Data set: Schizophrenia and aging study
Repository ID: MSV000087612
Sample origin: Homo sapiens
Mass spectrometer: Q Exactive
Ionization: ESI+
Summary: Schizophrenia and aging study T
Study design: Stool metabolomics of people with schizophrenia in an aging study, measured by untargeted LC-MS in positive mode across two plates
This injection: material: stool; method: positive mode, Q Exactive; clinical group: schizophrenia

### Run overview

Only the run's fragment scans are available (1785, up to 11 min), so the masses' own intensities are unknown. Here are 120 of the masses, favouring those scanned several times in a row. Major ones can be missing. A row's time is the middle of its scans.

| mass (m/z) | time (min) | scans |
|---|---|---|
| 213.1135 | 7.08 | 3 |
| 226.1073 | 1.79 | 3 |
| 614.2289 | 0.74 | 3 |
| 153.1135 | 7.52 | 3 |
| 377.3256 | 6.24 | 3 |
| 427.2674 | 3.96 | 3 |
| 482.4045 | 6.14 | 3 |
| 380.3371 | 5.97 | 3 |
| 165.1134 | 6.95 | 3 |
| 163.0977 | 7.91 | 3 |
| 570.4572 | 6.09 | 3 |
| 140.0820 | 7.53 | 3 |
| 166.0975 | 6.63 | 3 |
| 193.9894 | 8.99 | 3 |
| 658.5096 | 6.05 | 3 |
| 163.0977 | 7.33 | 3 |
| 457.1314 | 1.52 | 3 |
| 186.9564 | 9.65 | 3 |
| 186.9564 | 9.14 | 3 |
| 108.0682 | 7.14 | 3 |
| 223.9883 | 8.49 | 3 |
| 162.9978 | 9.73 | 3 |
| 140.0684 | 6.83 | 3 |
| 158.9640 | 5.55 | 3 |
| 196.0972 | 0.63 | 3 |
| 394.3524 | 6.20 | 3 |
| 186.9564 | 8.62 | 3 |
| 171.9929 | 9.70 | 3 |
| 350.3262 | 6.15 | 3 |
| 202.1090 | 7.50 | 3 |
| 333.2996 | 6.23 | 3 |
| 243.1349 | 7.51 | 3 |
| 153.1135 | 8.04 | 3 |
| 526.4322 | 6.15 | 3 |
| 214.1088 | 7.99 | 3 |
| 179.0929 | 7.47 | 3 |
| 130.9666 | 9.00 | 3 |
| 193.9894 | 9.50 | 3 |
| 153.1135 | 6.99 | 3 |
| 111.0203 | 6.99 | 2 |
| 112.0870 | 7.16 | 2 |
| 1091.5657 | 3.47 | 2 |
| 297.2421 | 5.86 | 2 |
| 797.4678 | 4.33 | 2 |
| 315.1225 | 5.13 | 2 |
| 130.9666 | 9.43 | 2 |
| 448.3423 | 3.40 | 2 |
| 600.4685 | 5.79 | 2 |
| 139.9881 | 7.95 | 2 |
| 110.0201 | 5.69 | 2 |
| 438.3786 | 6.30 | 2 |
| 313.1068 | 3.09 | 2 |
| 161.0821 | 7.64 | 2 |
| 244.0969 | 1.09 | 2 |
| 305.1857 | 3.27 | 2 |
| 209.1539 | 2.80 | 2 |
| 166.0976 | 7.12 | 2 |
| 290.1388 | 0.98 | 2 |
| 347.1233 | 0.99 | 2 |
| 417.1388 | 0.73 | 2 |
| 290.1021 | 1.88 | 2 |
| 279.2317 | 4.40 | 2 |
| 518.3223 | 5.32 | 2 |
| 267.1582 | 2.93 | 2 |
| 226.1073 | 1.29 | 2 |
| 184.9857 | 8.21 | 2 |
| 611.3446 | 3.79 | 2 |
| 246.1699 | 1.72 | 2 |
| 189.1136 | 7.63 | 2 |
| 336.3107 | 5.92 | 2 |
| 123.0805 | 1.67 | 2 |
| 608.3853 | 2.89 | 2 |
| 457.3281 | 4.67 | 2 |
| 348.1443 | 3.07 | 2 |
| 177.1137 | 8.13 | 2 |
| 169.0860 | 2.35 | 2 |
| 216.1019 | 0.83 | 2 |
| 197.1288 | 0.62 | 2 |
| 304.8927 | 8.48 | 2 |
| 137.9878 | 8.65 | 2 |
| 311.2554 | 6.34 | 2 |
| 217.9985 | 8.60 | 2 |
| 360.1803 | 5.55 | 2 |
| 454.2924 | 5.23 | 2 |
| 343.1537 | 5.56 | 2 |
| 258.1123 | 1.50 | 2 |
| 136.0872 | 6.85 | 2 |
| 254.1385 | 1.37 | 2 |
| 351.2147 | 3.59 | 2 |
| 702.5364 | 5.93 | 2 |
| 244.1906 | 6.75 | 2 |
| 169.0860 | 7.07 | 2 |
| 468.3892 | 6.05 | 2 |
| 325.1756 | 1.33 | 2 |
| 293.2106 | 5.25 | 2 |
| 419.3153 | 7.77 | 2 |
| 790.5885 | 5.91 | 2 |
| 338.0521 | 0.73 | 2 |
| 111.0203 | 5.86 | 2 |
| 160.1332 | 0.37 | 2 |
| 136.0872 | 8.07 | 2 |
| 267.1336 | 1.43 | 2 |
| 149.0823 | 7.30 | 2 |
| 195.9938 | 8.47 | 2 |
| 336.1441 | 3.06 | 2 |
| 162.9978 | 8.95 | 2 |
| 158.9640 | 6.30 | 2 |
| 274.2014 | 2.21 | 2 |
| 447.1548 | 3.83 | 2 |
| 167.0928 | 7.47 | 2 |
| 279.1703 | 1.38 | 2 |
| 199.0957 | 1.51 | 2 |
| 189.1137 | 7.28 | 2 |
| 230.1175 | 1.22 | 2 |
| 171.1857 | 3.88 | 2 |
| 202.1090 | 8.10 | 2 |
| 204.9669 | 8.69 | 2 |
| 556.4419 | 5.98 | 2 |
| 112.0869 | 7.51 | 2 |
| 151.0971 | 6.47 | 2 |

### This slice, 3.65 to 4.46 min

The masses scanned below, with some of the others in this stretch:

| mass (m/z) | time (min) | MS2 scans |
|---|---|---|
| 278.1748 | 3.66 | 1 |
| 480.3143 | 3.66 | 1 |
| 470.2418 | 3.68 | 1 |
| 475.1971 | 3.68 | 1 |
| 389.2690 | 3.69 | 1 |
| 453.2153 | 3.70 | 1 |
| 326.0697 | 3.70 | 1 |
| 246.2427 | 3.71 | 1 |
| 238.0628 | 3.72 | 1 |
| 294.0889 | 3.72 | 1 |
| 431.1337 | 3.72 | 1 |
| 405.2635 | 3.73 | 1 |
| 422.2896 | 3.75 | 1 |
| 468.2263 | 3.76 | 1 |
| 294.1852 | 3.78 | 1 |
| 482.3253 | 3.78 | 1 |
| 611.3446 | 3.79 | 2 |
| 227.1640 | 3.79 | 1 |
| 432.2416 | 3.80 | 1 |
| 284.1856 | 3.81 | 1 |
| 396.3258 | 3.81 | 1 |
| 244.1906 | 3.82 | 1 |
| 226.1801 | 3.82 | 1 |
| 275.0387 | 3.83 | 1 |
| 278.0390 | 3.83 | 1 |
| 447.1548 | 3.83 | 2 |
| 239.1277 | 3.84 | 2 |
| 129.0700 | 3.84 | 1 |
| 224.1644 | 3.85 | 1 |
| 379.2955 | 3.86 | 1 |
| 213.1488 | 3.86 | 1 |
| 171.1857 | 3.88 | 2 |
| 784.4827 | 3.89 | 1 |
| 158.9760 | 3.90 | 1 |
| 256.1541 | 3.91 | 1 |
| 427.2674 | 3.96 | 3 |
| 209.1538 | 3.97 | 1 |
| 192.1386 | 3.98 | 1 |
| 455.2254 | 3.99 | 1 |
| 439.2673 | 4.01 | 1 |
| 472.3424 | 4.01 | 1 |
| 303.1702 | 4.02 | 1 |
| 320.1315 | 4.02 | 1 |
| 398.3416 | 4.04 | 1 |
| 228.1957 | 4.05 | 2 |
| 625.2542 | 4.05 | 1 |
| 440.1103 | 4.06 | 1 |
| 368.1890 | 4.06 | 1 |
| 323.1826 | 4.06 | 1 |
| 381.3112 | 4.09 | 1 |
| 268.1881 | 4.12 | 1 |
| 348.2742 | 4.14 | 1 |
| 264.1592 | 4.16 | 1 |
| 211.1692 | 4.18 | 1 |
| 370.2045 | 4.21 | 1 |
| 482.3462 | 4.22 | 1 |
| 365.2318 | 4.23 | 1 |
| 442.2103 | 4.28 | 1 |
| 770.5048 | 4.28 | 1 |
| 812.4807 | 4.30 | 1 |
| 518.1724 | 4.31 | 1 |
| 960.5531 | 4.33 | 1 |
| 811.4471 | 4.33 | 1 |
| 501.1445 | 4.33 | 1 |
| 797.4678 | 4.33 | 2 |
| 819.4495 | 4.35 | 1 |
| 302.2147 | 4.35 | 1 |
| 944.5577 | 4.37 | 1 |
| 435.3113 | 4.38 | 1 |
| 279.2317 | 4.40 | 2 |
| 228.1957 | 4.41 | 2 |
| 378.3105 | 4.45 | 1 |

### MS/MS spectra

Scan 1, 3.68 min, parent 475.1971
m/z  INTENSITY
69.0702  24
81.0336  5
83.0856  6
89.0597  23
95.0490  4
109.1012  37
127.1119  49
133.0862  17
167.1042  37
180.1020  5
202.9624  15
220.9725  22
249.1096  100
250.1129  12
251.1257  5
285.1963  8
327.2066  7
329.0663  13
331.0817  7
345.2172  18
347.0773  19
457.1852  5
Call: Best ion formula, uncertain: C20H36NaO9S+. Estimated probability 0.76.
Peak formulas, by exact mass: m/z 69.0702 C5H9+ | m/z 81.0336 C5H5O+ | m/z 83.0856 C6H11+ | m/z 89.0597 C4H9O2+ | m/z 95.0490 C6H7O+ | m/z 109.1012 C8H13+ | m/z 127.1119 C8H15O+ | m/z 133.0862 C6H13O3+ | m/z 167.1042 C8H16NaO2+ | m/z 202.9624 C4H4NaO6S+ | m/z 220.9725 C4H6NaO7S+ | m/z 249.1096 C12H18NaO4+ | m/z 251.1257 C12H20NaO4+ | m/z 329.0663 C12H18NaO7S+ | m/z 331.0817 C12H20NaO7S+ | m/z 347.0773 C12H20NaO8S+

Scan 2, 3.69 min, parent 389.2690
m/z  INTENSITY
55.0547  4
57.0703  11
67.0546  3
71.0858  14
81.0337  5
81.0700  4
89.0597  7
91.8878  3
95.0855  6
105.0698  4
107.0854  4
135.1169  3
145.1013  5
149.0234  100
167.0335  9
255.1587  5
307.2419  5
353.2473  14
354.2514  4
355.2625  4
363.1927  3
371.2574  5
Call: Ion formula C24H37O4+; adduct and structure open. Estimated probability 0.99.
Peak formulas, by exact mass: m/z 55.0547 C4H7+ | m/z 57.0703 C4H9+ | m/z 71.0858 C5H11+ | m/z 81.0337 C5H5O+ | m/z 81.0700 C6H9+ | m/z 95.0855 C7H11+ | m/z 145.1013 C11H13+ | m/z 149.0234 C8H5O3+ | m/z 167.0335 C8H7O4+ | m/z 255.1587 C14H23O4+ | m/z 307.2419 C23H31+ | m/z 353.2473 C24H33O2+ (2 H2O lost) | m/z 371.2574 C24H35O3+ (H2O lost)

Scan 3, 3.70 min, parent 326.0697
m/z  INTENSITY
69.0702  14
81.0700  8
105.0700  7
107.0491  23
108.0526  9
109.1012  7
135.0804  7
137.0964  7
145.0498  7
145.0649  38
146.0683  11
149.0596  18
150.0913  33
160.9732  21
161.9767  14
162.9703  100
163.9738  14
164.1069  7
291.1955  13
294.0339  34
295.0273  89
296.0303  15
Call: Neutral losses: CH5N to 295.0273. By mass alone: 164.1069 C10H14NO+, 150.0913 C9H12NO+, 145.0498 C6H9O4+, 137.0964 C9H13O+, 135.0804 C9H11O+, 109.1012 C8H13+, 107.0491 C7H7O+, 105.0700 C8H9+, 81.0700 C6H9+, 69.0702 C5H9+.

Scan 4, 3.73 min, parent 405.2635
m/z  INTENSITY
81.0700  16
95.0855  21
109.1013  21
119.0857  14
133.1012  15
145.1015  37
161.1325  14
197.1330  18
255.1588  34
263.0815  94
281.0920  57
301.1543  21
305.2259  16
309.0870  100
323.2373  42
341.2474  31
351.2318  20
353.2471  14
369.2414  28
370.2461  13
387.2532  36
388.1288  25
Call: Ion C24H37O5+, likely [M+H]+ of C24H36O5; structure open. Estimated probability 0.80. Likely class: Steroids and steroid derivatives.
Peak formulas, by exact mass: m/z 81.0700 C6H9+ | m/z 95.0855 C7H11+ | m/z 109.1013 C8H13+ | m/z 119.0857 C9H11+ | m/z 133.1012 C10H13+ | m/z 145.1015 C11H13+ | m/z 161.1325 C12H17+ | m/z 197.1330 C15H17+ | m/z 255.1588 C14H23O4+ | m/z 305.2259 C23H29+ | m/z 323.2373 C23H31O+ | m/z 341.2474 C23H33O2+ (CH2O2 + H2O lost) | m/z 351.2318 C24H31O2+ (3 H2O lost) | m/z 369.2414 C24H33O3+ (2 H2O lost) | m/z 387.2532 C24H35O4+ (H2O lost)
Possible structures for C24H36O5 [M+H]+ (probability): 3alpha,11-Dihydroxy-12-oxo-5beta-chol-9(11)-en-24-oic Acid, CC(CCC(=O)O)C1CCC2C3CCC4CC(O)CCC4(C)C3=C(O)C(=O)C12C: 9% | 7beta-hydroxy-3,12-dioxo-5beta-cholan-24-oate, CC(CCC(=O)O)C1CCC2C3C(O)CC4CC(=O)CCC4(C)C3CC(=O)C12C: 5% | 2beta,3beta-Dihydroxy-6-oxo-5alpha-chol-7-en-24-oic acid, CC(CCC(=O)O)C1CCC2C3=CC(=O)C4CC(O)C(O)CC4(C)C3CCC21C: 4% | other: 82%

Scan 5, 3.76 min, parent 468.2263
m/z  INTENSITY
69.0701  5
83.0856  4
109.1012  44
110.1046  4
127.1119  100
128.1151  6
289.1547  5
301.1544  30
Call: By mass alone: 127.1119 C8H15O+, 109.1012 C8H13+.

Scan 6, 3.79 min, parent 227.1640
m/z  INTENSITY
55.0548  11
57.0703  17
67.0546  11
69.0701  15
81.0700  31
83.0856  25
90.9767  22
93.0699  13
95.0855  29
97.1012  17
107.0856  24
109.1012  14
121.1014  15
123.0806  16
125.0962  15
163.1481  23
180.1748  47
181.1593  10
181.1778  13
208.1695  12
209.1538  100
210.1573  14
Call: Ion formula C13H23O3+; adduct and structure open. Estimated probability 1.00.
Peak formulas, by exact mass: m/z 55.0548 C4H7+ | m/z 57.0703 C4H9+ | m/z 67.0546 C5H7+ | m/z 69.0701 C5H9+ | m/z 81.0700 C6H9+ | m/z 83.0856 C6H11+ | m/z 93.0699 C7H9+ | m/z 95.0855 C7H11+ | m/z 97.1012 C7H13+ | m/z 107.0856 C8H11+ | m/z 109.1012 C8H13+ | m/z 121.1014 C9H13+ | m/z 123.0806 C8H11O+ | m/z 125.0962 C8H13O+ | m/z 163.1481 C12H19+ (CH2O2 + H2O lost) | m/z 181.1593 C12H21O+ (CH2O2 lost) | m/z 209.1538 C13H21O2+ (H2O lost)

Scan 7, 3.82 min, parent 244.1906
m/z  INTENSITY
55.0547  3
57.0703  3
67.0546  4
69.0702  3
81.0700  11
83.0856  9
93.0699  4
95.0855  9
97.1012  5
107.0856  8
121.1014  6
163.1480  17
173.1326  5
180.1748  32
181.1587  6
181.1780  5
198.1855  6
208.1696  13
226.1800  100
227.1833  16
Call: Ion C13H26NO3+, likely [M+H]+ of C13H25NO3; structure open. Estimated probability 0.98. Likely class: Fatty Acyls.
Peak formulas, by exact mass: m/z 81.0700 C6H9+ | m/z 83.0856 C6H11+ | m/z 95.0855 C7H11+ | m/z 97.1012 C7H13+ | m/z 107.0856 C8H11+ | m/z 121.1014 C9H13+ | m/z 163.1480 C12H19+ | m/z 173.1326 C13H17+ | m/z 180.1748 C12H22N+ (CH2O2 + H2O lost) | m/z 181.1587 C12H21O+ (CH5NO2 lost) | m/z 198.1855 C12H24NO+ (CH2O2 lost) | m/z 208.1696 C13H22NO+ (2 H2O lost) | m/z 226.1800 C13H24NO2+ (H2O lost)
Possible structures for C13H25NO3 [M+H]+ (probability): 13-amino-13-oxotridecanoic acid, NC(=O)CCCCCCCCCCCC(=O)O (in silico): 21% | other: 79%

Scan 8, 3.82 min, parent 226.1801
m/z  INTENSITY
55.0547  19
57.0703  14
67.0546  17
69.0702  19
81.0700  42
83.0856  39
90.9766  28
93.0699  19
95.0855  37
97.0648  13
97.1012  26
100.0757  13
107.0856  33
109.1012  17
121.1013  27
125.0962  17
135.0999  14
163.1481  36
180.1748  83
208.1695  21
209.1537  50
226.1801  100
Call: Elutes with scan 7, and the two masses fit one molecule, C13H25NO3, as [M+H]+ there and [M+H-H2O]+ here. The ion is then C13H24NO2+.
Peak formulas, by exact mass: m/z 55.0547 C4H7+ | m/z 57.0703 C4H9+ | m/z 67.0546 C5H7+ | m/z 69.0702 C5H9+ | m/z 81.0700 C6H9+ | m/z 83.0856 C6H11+ | m/z 93.0699 C7H9+ | m/z 95.0855 C7H11+ | m/z 97.0648 C6H9O+ | m/z 97.1012 C7H13+ | m/z 100.0757 C5H10NO+ | m/z 107.0856 C8H11+ | m/z 109.1012 C8H13+ | m/z 121.1013 C9H13+ | m/z 125.0962 C8H13O+ | m/z 163.1481 C12H19+ (CH5NO2 lost) | m/z 180.1748 C12H22N+ (CH2O2 lost) | m/z 226.1801 precursor

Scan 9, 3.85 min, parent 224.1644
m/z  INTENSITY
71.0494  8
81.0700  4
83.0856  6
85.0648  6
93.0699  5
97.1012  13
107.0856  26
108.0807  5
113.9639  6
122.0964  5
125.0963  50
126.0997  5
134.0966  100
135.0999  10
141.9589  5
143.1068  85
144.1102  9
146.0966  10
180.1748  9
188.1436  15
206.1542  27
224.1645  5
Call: Ion formula C13H22NO2+; adduct and structure open. Estimated probability 1.00.
Peak formulas, by exact mass: m/z 71.0494 C4H7O+ | m/z 81.0700 C6H9+ | m/z 83.0856 C6H11+ | m/z 85.0648 C5H9O+ | m/z 93.0699 C7H9+ | m/z 97.1012 C7H13+ | m/z 107.0856 C8H11+ | m/z 108.0807 C7H10N+ | m/z 122.0964 C8H12N+ | m/z 125.0963 C8H13O+ (C5H9NO lost) | m/z 134.0966 C9H12N+ (C4H10O2 lost) | m/z 143.1068 C8H15O2+ (C5H7N lost) | m/z 146.0966 C10H12N+ | m/z 180.1748 C12H22N+ (CO2 lost) | m/z 188.1436 C13H18N+ (2 H2O lost) | m/z 206.1542 C13H20NO+ (H2O lost) | m/z 224.1645 precursor

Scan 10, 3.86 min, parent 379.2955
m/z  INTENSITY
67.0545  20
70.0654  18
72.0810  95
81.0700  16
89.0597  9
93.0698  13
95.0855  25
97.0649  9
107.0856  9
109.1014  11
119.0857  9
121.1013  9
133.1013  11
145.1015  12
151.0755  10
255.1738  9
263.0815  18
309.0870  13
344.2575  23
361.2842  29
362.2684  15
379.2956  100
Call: Ion C22H39N2O3+, likely [M+H]+ of C22H38N2O3; structure open. Estimated probability 0.79.
Peak formulas, by exact mass: m/z 67.0545 C5H7+ | m/z 70.0654 C4H8N+ | m/z 72.0810 C4H10N+ | m/z 81.0700 C6H9+ | m/z 93.0698 C7H9+ | m/z 95.0855 C7H11+ | m/z 97.0649 C6H9O+ | m/z 107.0856 C8H11+ | m/z 109.1014 C8H13+ | m/z 119.0857 C9H11+ | m/z 121.1013 C9H13+ | m/z 133.1013 C10H13+ | m/z 145.1015 C11H13+ | m/z 151.0755 C9H11O2+ | m/z 344.2575 C22H34NO2+ (H2O + NH3 lost) | m/z 361.2842 C22H37N2O2+ (H2O lost) | m/z 362.2684 C22H36NO3+ (NH3 lost) | m/z 379.2956 precursor

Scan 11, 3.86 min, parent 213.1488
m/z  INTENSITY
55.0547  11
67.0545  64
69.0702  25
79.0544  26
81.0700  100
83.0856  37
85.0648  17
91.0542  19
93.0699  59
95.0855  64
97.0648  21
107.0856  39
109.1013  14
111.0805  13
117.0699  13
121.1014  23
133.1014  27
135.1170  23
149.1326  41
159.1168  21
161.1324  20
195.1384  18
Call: Ion formula C12H21O3+; adduct and structure open. Estimated probability 1.00.
Peak formulas, by exact mass: m/z 55.0547 C4H7+ | m/z 67.0545 C5H7+ | m/z 69.0702 C5H9+ | m/z 79.0544 C6H7+ | m/z 81.0700 C6H9+ | m/z 83.0856 C6H11+ | m/z 85.0648 C5H9O+ | m/z 91.0542 C7H7+ | m/z 93.0699 C7H9+ | m/z 95.0855 C7H11+ | m/z 97.0648 C6H9O+ | m/z 107.0856 C8H11+ | m/z 109.1013 C8H13+ | m/z 111.0805 C7H11O+ | m/z 117.0699 C9H9+ | m/z 121.1014 C9H13+ (C3H8O3 lost) | m/z 133.1014 C10H13+ | m/z 135.1170 C10H15+ (C2H6O3 lost) | m/z 149.1326 C11H17+ (CH2O2 + H2O lost) | m/z 159.1168 C12H15+ (3 H2O lost) | m/z 195.1384 C12H19O2+ (H2O lost)

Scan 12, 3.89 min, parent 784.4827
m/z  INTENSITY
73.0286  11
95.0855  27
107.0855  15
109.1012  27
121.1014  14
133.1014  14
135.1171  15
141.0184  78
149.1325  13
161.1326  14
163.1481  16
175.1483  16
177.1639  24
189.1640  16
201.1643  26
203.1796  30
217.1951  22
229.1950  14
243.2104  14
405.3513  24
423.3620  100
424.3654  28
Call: Likely Soyasaponin IV, CC1(C)CC(O)C2(C)CCC3(C)C(=CCC4C5(C)CCC(OC6OC(C(=O)O)C(O)C(O)C6OC6OCC(O)C(O)C6O)C(C)(CO)C5CCC43C)C2C1 or a close isomer (C41H66O13, [M+NH4]+). Estimated probability 0.76. Likely class: Prenol lipids.
Peak formulas, by exact mass: m/z 73.0286 C3H5O2+ | m/z 95.0855 C7H11+ | m/z 107.0855 C8H11+ | m/z 109.1012 C8H13+ | m/z 121.1014 C9H13+ | m/z 133.1014 C10H13+ | m/z 135.1171 C10H15+ | m/z 141.0184 C6H5O4+ | m/z 149.1325 C11H17+ | m/z 161.1326 C12H17+ | m/z 163.1481 C12H19+ | m/z 175.1483 C13H19+ | m/z 177.1639 C13H21+ | m/z 189.1640 C14H21+ | m/z 201.1643 C15H21+ | m/z 203.1796 C15H23+ | m/z 217.1951 C16H25+ | m/z 229.1950 C17H25+ | m/z 243.2104 C18H27+ | m/z 405.3513 C30H45+ | m/z 423.3620 C30H47O+

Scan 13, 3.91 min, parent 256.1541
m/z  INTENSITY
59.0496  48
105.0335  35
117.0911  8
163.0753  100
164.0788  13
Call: Ion formula C13H22NO4+; adduct and structure open. Estimated probability 1.00. Likely class: Benzene and substituted derivatives.
Peak formulas, by exact mass: m/z 59.0496 C3H7O+ | m/z 105.0335 C7H5O+ | m/z 117.0911 C6H13O2+ | m/z 163.0753 C10H11O2+

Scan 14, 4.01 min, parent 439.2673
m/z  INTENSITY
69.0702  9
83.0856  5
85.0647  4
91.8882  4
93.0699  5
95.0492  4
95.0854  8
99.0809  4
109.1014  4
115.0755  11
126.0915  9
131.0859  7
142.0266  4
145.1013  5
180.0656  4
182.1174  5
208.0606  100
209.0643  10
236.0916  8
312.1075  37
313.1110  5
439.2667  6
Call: By mass alone: 145.1013 C11H13+, 131.0859 C10H11+, 126.0915 C7H12NO+, 115.0755 C6H11O2+, 95.0854 C7H11+, 93.0699 C7H9+, 69.0702 C5H9+.

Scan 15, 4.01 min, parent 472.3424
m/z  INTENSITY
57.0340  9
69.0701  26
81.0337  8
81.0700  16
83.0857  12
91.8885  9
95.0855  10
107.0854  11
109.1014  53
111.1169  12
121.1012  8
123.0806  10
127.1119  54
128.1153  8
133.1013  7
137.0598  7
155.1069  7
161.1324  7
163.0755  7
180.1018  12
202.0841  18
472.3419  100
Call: Best ion formula, uncertain: C29H46NO4+. Estimated probability 0.79.
Peak formulas, by exact mass: m/z 57.0340 C3H5O+ | m/z 69.0701 C5H9+ | m/z 81.0337 C5H5O+ | m/z 81.0700 C6H9+ | m/z 83.0857 C6H11+ | m/z 95.0855 C7H11+ | m/z 107.0854 C8H11+ | m/z 109.1014 C8H13+ | m/z 111.1169 C8H15+ | m/z 121.1012 C9H13+ | m/z 123.0806 C8H11O+ | m/z 127.1119 C8H15O+ | m/z 133.1013 C10H13+ | m/z 137.0598 C8H9O2+ | m/z 155.1069 C9H15O2+ | m/z 161.1324 C12H17+ | m/z 163.0755 C10H11O2+ | m/z 180.1018 C10H14NO2+ | m/z 472.3419 precursor

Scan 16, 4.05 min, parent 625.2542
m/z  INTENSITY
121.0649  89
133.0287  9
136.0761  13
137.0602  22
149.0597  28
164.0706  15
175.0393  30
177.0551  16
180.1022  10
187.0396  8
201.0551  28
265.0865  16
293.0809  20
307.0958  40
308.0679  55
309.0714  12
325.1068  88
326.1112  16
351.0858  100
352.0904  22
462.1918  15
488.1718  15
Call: Likely Grossamide or its isomer, COc1cc(C2Oc3c(OC)cc(C=CC(=O)NCCc4ccc(O)cc4)cc3C2C(=O)NCCc2ccc(O)cc2)ccc1O or a close isomer (C36H36N2O8, [M+H]+). Estimated probability 0.83. Likely class: 2-arylbenzofuran flavonoids.
Peak formulas, by exact mass: m/z 121.0649 C8H9O+ | m/z 133.0287 C8H5O2+ | m/z 136.0761 C8H10NO+ | m/z 137.0602 C8H9O2+ | m/z 149.0597 C9H9O2+ | m/z 164.0706 C9H10NO2+ | m/z 175.0393 C10H7O3+ | m/z 177.0551 C10H9O3+ | m/z 180.1022 C10H14NO2+ | m/z 187.0396 C11H7O3+ | m/z 201.0551 C12H9O3+ | m/z 265.0865 C17H13O3+ | m/z 293.0809 C18H13O4+ | m/z 307.0958 C19H15O4+ | m/z 308.0679 C18H12O5+• | m/z 325.1068 C19H17O5+ | m/z 351.0858 C20H15O6+ | m/z 462.1918 C27H28NO6+ | m/z 488.1718 C28H26NO7+
Possible structures for C36H36N2O8 [M+H]+ (probability): Grossamide or its isomer, COc1cc(C2Oc3c(OC)cc(C=CC(=O)NCCc4ccc(O)cc4)cc3C2C(=O)NCCc2ccc(O)cc2)ccc1O: 35% | COc1cc(C=C(C(=O)NCCc2ccc(O)cc2)C(=Cc2ccc(O)c(OC)c2)C(=O)NCCc2ccc(O)cc2)ccc1O: 5% | COc1cc(O)cc(C2Oc3c(OC)cc(C=CC(=O)NCCc4ccc(O)cc4)cc3C2C(=O)NCCc2ccc(O)cc2)c1: 3% | other: 57%

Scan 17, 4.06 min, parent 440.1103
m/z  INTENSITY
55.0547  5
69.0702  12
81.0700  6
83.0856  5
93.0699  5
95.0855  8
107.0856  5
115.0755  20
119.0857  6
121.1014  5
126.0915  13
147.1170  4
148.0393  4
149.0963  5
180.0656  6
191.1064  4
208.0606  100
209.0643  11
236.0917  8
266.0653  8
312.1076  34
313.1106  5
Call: By mass alone: 126.0915 C7H12NO+, 119.0857 C9H11+, 115.0755 C6H11O2+, 95.0855 C7H11+, 83.0856 C6H11+, 81.0700 C6H9+, 69.0702 C5H9+, 55.0547 C4H7+. Candidate ion formulas, none certain: C20H23ClNO8+, score 0.31.

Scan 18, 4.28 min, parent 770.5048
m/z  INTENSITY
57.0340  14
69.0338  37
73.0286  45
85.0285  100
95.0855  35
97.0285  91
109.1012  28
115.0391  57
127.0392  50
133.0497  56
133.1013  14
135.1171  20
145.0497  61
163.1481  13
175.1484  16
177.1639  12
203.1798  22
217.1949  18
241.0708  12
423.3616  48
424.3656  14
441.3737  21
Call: Ion C41H72NO12+, likely [M+NH4]+ of C41H68O12; structure open. Estimated probability 0.71.
Peak formulas, by exact mass: m/z 57.0340 C3H5O+ | m/z 69.0338 C4H5O+ | m/z 73.0286 C3H5O2+ | m/z 85.0285 C4H5O2+ | m/z 95.0855 C7H11+ | m/z 97.0285 C5H5O2+ | m/z 109.1012 C8H13+ | m/z 115.0391 C5H7O3+ | m/z 127.0392 C6H7O3+ | m/z 133.0497 C5H9O4+ | m/z 133.1013 C10H13+ | m/z 135.1171 C10H15+ | m/z 145.0497 C6H9O4+ | m/z 163.1481 C12H19+ | m/z 175.1484 C13H19+ | m/z 177.1639 C13H21+ | m/z 203.1798 C15H23+ | m/z 217.1949 C16H25+ | m/z 241.0708 C11H13O6+ | m/z 423.3616 C30H47O+ | m/z 441.3737 C30H49O2+

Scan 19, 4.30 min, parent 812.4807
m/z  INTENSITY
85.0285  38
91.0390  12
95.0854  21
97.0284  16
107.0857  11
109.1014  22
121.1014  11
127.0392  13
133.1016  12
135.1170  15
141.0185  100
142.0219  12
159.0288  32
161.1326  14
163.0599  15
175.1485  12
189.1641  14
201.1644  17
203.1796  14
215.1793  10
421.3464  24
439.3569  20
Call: Ion C42H70NO14+, likely [M+NH4]+ of C42H66O14; structure open. Estimated probability 0.79. Likely class: Prenol lipids.
Peak formulas, by exact mass: m/z 85.0285 C4H5O2+ | m/z 91.0390 C3H7O3+ | m/z 95.0854 C7H11+ | m/z 97.0284 C5H5O2+ | m/z 107.0857 C8H11+ | m/z 109.1014 C8H13+ | m/z 121.1014 C9H13+ | m/z 127.0392 C6H7O3+ | m/z 133.1016 C10H13+ | m/z 135.1170 C10H15+ | m/z 141.0185 C6H5O4+ | m/z 159.0288 C6H7O5+ | m/z 161.1326 C12H17+ | m/z 163.0599 C6H11O5+ | m/z 175.1485 C13H19+ | m/z 189.1641 C14H21+ | m/z 201.1644 C15H21+ | m/z 203.1796 C15H23+ | m/z 215.1793 C16H23+ | m/z 421.3464 C30H45O+ | m/z 439.3569 C30H47O2+
Possible structures for C42H66O14 [M+NH4]+ (probability): CC1(C(=O)O)CCC2(C)CCC3(C)C(=CCC4C5(C)CCC(OC6OC(CO)C(O)C(O)C6OC6OC(C(=O)O)C(O)C(O)C6O)C(C)(C)C5CCC43C)C2C1: 4% | Zingibroside R1, CC1(C)CCC2(C(=O)O)CCC3(C)C(=CCC4C5(C)CCC(OC6OC(C(=O)O)C(O)C(O)C6OC6OC(CO)C(O)C(O)C6O)C(C)(C)C5CCC43C)C2C1: 4% | CC1(C)CCC2(C(=O)O)CCC3(C)C(=CCC4C5(C)CCC(OC6OC(CO)C(O)C(O)C6OC6OC(C(=O)O)C(O)C(O)C6O)C(C)(C)C5CCC43C)C2C1: 3% | other: 89%

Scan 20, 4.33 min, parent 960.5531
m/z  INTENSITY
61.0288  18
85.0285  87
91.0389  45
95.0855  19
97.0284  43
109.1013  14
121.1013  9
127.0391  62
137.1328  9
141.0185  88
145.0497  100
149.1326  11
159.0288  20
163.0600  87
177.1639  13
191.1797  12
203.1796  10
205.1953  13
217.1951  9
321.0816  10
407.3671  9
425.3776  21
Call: Tentatively Oleanoglycotoxin-A, CC1(C)CCC2(C(=O)O)CCC3(C)C(=CCC4C5(C)CCC(OC6OC(CO)C(OC7OC(CO)C(O)C(O)C7O)C(O)C6OC6OC(CO)C(O)C(O)C6O)C(C)(C)C5CCC43C)C2C1 or a related isomer (C48H78O18, [M+NH4]+). Estimated probability 0.52.
Peak formulas, by exact mass: m/z 61.0288 C2H5O2+ | m/z 85.0285 C4H5O2+ | m/z 91.0389 C3H7O3+ | m/z 95.0855 C7H11+ | m/z 97.0284 C5H5O2+ | m/z 109.1013 C8H13+ | m/z 121.1013 C9H13+ | m/z 127.0391 C6H7O3+ | m/z 137.1328 C10H17+ | m/z 141.0185 C6H5O4+ | m/z 145.0497 C6H9O4+ | m/z 149.1326 C11H17+ | m/z 159.0288 C6H7O5+ | m/z 163.0600 C6H11O5+ | m/z 177.1639 C13H21+ | m/z 191.1797 C14H23+ | m/z 203.1796 C15H23+ | m/z 205.1953 C15H25+ | m/z 217.1951 C16H25+ | m/z 321.0816 C12H17O10+ | m/z 407.3671 C30H47+ | m/z 425.3776 C30H49O+

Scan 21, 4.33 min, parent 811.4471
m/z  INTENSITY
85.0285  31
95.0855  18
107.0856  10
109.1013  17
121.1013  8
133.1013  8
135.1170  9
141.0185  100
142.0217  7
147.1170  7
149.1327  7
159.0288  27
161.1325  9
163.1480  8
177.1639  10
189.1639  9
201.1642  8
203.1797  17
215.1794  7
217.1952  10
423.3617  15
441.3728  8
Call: Likely CC1(C)CC(O)C2(C)CCC3(C)C(=CCC4C5(C)CCC(OC6OC(C(=O)O)C(O)C(O)C6OC6OC(C(=O)O)C(O)C(O)C6O)C(C)(CO)C5CCC43C)C2C1 or a close isomer (C42H66O15, [M+H]+). Estimated probability 0.82.
Peak formulas, by exact mass: m/z 85.0285 C4H5O2+ | m/z 95.0855 C7H11+ | m/z 107.0856 C8H11+ | m/z 109.1013 C8H13+ | m/z 121.1013 C9H13+ | m/z 133.1013 C10H13+ | m/z 135.1170 C10H15+ | m/z 141.0185 C6H5O4+ | m/z 147.1170 C11H15+ | m/z 149.1327 C11H17+ | m/z 159.0288 C6H7O5+ | m/z 161.1325 C12H17+ | m/z 163.1480 C12H19+ | m/z 177.1639 C13H21+ | m/z 189.1639 C14H21+ | m/z 201.1642 C15H21+ | m/z 203.1797 C15H23+ | m/z 215.1794 C16H23+ | m/z 217.1952 C16H25+ | m/z 423.3617 C30H47O+ | m/z 441.3728 C30H49O2+

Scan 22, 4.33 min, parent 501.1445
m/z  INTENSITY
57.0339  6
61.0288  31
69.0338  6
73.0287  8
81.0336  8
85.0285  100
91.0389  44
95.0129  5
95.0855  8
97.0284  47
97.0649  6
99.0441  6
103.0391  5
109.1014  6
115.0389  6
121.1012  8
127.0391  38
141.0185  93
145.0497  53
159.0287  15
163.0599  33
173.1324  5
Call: Ion formula C18H29O16+; adduct and structure open. Estimated probability 1.00. Likely class: Organooxygen compounds.
Peak formulas, by exact mass: m/z 57.0339 C3H5O+ | m/z 61.0288 C2H5O2+ | m/z 69.0338 C4H5O+ | m/z 73.0287 C3H5O2+ | m/z 81.0336 C5H5O+ | m/z 85.0285 C4H5O2+ | m/z 91.0389 C3H7O3+ | m/z 95.0129 C5H3O2+ | m/z 95.0855 C7H11+ | m/z 97.0284 C5H5O2+ | m/z 97.0649 C6H9O+ | m/z 99.0441 C5H7O2+ | m/z 103.0391 C4H7O3+ | m/z 109.1014 C8H13+ | m/z 115.0389 C5H7O3+ | m/z 121.1012 C9H13+ | m/z 127.0391 C6H7O3+ | m/z 141.0185 C6H5O4+ | m/z 145.0497 C6H9O4+ | m/z 159.0287 C6H7O5+ | m/z 163.0599 C6H11O5+ | m/z 173.1324 C13H17+

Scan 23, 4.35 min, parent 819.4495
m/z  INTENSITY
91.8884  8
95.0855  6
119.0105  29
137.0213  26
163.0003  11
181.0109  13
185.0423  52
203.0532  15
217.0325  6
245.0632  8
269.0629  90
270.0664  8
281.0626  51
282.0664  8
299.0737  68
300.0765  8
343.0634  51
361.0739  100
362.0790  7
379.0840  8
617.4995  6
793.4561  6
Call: Ion C42H68NaO14+, likely [M+Na]+ of C42H68O14; structure open. Estimated probability 0.97. Likely class: Prenol lipids.
Peak formulas, by exact mass: m/z 95.0855 C7H11+ | m/z 119.0105 C5H4NaO2+ | m/z 137.0213 C5H6NaO3+ | m/z 163.0003 C6H4NaO4+ | m/z 181.0109 C6H6NaO5+ | m/z 185.0423 C6H10NaO5+ | m/z 203.0532 C6H12NaO6+ | m/z 217.0325 C6H10NaO7+ | m/z 245.0632 C8H14NaO7+ | m/z 269.0629 C10H14NaO7+ | m/z 281.0626 C11H14NaO7+ | m/z 299.0737 C11H16NaO8+ | m/z 343.0634 C12H16NaO10+ | m/z 361.0739 C12H18NaO11+ | m/z 379.0840 C12H20NaO12+
Possible structures for C42H68O14 [M+Na]+ (probability): Soyasaponin III, CC1(C)CC(O)C2(C)CCC3(C)C(=CCC4C5(C)CCC(OC6OC(C(=O)O)C(O)C(O)C6OC6OC(CO)C(O)C(O)C6O)C(C)(CO)C5CCC43C)C2C1: 47% | CC1(C)CCC2(CO)C(O)CC3(C)C(=CCC4C5(C)CCC(OC6OC(C(=O)O)C(O)C(O)C6OC6OC(CO)C(O)C(O)C6O)C(C)(C)C5CCC43C)C2C1: 5% | CC1(C)CCC2(C(=O)O)CCC3(C)C(CCC4C5(C)CCCC(C)(OC6OC(C(=O)O)C(O)C(O)C6OC6OC(CO)C(O)C(O)C6O)C5CCC43C)C2(C)C1: 4% | other: 44%

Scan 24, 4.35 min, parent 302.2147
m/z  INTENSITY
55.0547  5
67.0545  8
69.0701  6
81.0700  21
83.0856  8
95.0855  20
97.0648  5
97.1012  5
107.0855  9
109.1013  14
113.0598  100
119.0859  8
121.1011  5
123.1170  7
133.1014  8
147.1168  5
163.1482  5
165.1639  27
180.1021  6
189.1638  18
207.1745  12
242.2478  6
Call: Formula C16H31NO2S ([M+H]+), rings plus double bonds: 2. No structure assigned.
Peak formulas, by exact mass: m/z 55.0547 C4H7+ | m/z 67.0545 C5H7+ | m/z 69.0701 C5H9+ | m/z 81.0700 C6H9+ | m/z 83.0856 C6H11+ | m/z 95.0855 C7H11+ | m/z 97.0648 C6H9O+ | m/z 97.1012 C7H13+ | m/z 107.0855 C8H11+ | m/z 109.1013 C8H13+ | m/z 113.0598 C6H9O2+ | m/z 119.0859 C9H11+ | m/z 121.1011 C9H13+ | m/z 123.1170 C9H15+ | m/z 133.1014 C10H13+ | m/z 147.1168 C11H15+ | m/z 163.1482 C12H19+ | m/z 165.1639 C12H21+ | m/z 189.1638 C14H21+ | m/z 207.1745 C14H23O+ | m/z 242.2478 C15H32NO+ (COS lost)

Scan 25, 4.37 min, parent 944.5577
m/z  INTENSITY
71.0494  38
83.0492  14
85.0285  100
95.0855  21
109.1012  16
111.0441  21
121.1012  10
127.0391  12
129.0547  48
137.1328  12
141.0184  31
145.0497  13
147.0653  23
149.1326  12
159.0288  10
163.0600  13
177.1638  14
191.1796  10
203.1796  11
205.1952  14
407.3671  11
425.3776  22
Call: C48H78O17, [M+NH4]+: CC1OC(OC2C(OC3C(OC4CCC5(C)C(CCC6(C)C5CC=C5C7CC(C)(C)CC(O)C7(C)CCC56C)C4(C)C)OC(C(=O)O)C(O)C3O)OC(CO)C(O)C2O)C(O)C(O)C1O or an isomer (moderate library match). (Lipids and lipid-like molecules / Prenol lipids).
Peak formulas, by exact mass: m/z 71.0494 C4H7O+ | m/z 83.0492 C5H7O+ | m/z 85.0285 C4H5O2+ | m/z 95.0855 C7H11+ | m/z 109.1012 C8H13+ | m/z 111.0441 C6H7O2+ | m/z 121.1012 C9H13+ | m/z 129.0547 C6H9O3+ | m/z 137.1328 C10H17+ | m/z 141.0184 C6H5O4+ | m/z 145.0497 C6H9O4+ | m/z 147.0653 C6H11O4+ | m/z 149.1326 C11H17+ | m/z 159.0288 C6H7O5+ | m/z 163.0600 C6H11O5+ | m/z 177.1638 C13H21+ | m/z 191.1796 C14H23+ | m/z 203.1796 C15H23+ | m/z 205.1952 C15H25+ | m/z 407.3671 C30H47+ | m/z 425.3776 C30H49O+

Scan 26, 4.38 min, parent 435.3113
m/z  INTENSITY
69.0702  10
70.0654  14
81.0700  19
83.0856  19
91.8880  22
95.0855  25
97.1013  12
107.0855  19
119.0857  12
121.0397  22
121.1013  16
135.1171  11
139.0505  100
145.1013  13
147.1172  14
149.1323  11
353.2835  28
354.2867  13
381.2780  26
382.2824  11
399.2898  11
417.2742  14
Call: Neutral losses: 2 H2O to 399.2898. By mass alone: 149.1323 C11H17+, 147.1172 C11H15+, 145.1013 C11H13+, 139.0505 C6H7N2O2+, 135.1171 C10H15+, 121.1013 C9H13+, 119.0857 C9H11+, 107.0855 C8H11+, 97.1013 C7H13+, 95.0855 C7H11+, 83.0856 C6H11+, 81.0700 C6H9+, 70.0654 C4H8N+, 69.0702 C5H9+.

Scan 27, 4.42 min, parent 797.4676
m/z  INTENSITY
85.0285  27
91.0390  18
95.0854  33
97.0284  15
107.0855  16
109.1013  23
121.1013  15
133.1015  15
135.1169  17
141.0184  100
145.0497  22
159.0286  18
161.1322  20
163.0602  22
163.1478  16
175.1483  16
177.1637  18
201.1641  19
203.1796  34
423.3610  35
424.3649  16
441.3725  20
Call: Appears at about the same time as scan 23, and the two masses fit one molecule, C42H68O14, as [M+Na]+ there and [M+H]+ here. Tentatively Soyasaponin III, CC1(C)CC(O)C2(C)CCC3(C)C(=CCC4C5(C)CCC(OC6OC(C(=O)O)C(O)C(O)C6OC6OC(CO)C(O)C(O)C6O)C(C)(CO)C5CCC43C)C2C1 or a related isomer (C42H68O14, [M+H]+). Estimated probability 0.52.
Peak formulas, by exact mass: m/z 85.0285 C4H5O2+ | m/z 91.0390 C3H7O3+ | m/z 95.0854 C7H11+ | m/z 97.0284 C5H5O2+ | m/z 107.0855 C8H11+ | m/z 109.1013 C8H13+ | m/z 121.1013 C9H13+ | m/z 133.1015 C10H13+ | m/z 135.1169 C10H15+ | m/z 141.0184 C6H5O4+ | m/z 145.0497 C6H9O4+ | m/z 159.0286 C6H7O5+ | m/z 161.1322 C12H17+ | m/z 163.0602 C6H11O5+ | m/z 163.1478 C12H19+ | m/z 175.1483 C13H19+ | m/z 177.1637 C13H21+ | m/z 201.1641 C15H21+ | m/z 203.1796 C15H23+ | m/z 423.3610 C30H47O+ | m/z 441.3725 C30H49O2+
Possible structures for C42H68O14 [M+H]+ (probability): Soyasaponin III, CC1(C)CC(O)C2(C)CCC3(C)C(=CCC4C5(C)CCC(OC6OC(C(=O)O)C(O)C(O)C6OC6OC(CO)C(O)C(O)C6O)C(C)(CO)C5CCC43C)C2C1: 29% | other: 71%

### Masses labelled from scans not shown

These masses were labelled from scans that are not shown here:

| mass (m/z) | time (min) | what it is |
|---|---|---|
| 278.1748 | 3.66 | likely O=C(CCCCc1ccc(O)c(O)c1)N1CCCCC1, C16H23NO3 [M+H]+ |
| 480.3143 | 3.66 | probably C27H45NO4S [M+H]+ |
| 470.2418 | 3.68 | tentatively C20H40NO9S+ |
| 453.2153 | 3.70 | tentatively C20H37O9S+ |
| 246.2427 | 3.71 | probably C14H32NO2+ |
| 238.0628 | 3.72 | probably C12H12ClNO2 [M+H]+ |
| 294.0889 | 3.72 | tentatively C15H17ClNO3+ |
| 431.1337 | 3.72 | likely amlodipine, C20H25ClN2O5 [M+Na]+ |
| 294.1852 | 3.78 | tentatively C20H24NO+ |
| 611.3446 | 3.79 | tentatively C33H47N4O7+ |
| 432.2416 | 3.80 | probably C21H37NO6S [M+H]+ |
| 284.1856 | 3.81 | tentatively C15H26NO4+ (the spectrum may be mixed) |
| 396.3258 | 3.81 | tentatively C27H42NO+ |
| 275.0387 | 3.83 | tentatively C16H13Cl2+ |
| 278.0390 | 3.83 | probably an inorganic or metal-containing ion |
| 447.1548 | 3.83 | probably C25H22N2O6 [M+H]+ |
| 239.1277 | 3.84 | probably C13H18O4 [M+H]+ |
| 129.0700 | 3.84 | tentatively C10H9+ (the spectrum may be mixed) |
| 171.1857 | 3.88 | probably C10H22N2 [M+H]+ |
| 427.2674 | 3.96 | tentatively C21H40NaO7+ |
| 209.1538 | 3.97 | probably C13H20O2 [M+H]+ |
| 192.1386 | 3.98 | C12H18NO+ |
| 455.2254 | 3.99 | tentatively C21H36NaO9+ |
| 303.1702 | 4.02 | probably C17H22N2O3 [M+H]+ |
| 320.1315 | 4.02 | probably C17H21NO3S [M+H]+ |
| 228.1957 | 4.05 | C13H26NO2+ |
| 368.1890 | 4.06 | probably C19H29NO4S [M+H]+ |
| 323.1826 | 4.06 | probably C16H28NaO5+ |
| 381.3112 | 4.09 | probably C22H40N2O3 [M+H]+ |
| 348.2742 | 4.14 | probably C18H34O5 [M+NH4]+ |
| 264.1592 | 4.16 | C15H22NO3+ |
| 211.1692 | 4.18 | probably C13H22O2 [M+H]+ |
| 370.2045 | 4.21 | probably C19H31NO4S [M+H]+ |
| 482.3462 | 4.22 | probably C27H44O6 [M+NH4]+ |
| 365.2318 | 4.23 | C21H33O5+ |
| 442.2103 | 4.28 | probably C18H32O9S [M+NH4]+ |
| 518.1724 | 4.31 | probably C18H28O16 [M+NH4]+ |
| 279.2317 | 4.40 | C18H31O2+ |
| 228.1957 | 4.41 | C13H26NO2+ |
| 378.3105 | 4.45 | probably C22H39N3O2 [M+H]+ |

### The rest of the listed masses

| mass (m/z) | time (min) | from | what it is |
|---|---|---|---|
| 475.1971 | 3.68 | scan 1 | tentatively C20H36NaO9S+ |
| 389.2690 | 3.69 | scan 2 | C24H37O4+ |
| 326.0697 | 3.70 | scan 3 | unassigned |
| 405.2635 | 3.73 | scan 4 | probably C24H36O5 [M+H]+ |
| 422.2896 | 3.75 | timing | probably [M+NH4]+ of the molecule that gives 405.2635 (C24H36O5) |
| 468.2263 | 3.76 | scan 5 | unassigned |
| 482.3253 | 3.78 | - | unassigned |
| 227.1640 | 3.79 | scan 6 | C13H23O3+ |
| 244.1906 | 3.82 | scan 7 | probably C13H25NO3 [M+H]+ |
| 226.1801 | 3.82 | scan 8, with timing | probably [M+H-H2O]+ of the molecule that gives 244.1906 (C13H25NO3) |
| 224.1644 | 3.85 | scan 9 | C13H22NO2+ |
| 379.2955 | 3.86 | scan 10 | probably C22H38N2O3 [M+H]+ |
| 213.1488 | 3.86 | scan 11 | C12H21O3+ |
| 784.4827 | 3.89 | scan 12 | likely Soyasaponin IV or an isomer, C41H66O13 [M+NH4]+ |
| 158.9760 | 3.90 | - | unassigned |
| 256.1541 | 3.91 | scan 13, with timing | probably [M+NH4]+ of the molecule that gives 239.1277 (C13H18O4) |
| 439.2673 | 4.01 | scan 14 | unassigned |
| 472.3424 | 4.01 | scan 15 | tentatively C29H46NO4+ |
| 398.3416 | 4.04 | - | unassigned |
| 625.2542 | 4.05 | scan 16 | likely Grossamide or its isomer, C36H36N2O8 [M+H]+ |
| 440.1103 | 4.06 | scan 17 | unassigned |
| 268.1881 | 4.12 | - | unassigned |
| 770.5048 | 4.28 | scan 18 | probably C41H68O12 [M+NH4]+ |
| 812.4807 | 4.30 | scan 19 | probably C42H66O14 [M+NH4]+ |
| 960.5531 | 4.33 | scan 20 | tentatively Oleanoglycotoxin-A or an isomer, C48H78O18 [M+NH4]+ |
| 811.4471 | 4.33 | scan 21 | likely CC1(C)CC(O)C2(C)CCC3(C)C(=CCC4C5(C)CCC(OC6OC(C(=O)O)C(O)C(O)C6OC6OC(C(=O)O)C(O)C(O)C6O)C(C)(CO)C5CCC43C)C2C1 or an isomer, C42H66O15 [M+H]+ |
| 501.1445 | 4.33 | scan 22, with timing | probably [M+H]+ of the molecule that gives 518.1724 (C18H28O16) |
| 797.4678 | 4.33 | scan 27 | tentatively Soyasaponin III or an isomer, C42H68O14 [M+H]+ |
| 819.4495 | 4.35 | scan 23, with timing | probably [M+Na]+ of the molecule that gives 797.4678 (tentatively Soyasaponin III or an isomer) |
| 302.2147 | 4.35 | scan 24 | probably C16H31NO2S [M+H]+ |
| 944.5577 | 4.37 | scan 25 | tentatively CC1OC(OC2C(OC3C(OC4CCC5(C)C(CCC6(C)C5CC=C5C7CC(C)(C)CC(O)C7(C)CCC56C)C4(C)C)OC(C(=O)O)C(O)C3O)OC(CO)C(O)C2O)C(O)C(O)C1O or an isomer, C48H78O17 [M+NH4]+ |
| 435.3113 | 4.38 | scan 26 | unassigned |

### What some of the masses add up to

- At 3.73 min, 2 masses probably come from one molecule, C24H36O5: 405.2635 [M+H]+ and 422.2896 [M+NH4]+.
- At 3.82 min, 2 masses probably come from one molecule, C13H25NO3: 244.1906 [M+H]+ and 226.1801 [M+H-H2O]+.
- At 3.84 min, 2 masses probably come from one molecule, C13H18O4: 239.1277 [M+H]+ and 256.1541 [M+NH4]+.
- At 4.31 min, 2 masses probably come from one molecule, C18H28O16: 518.1724 [M+NH4]+ and 501.1445 [M+H]+.
- At 4.33 min, 2 masses probably come from one molecule, tentatively Soyasaponin III or an isomer (C42H68O14): 797.4678 [M+H]+ and 819.4495 [M+Na]+.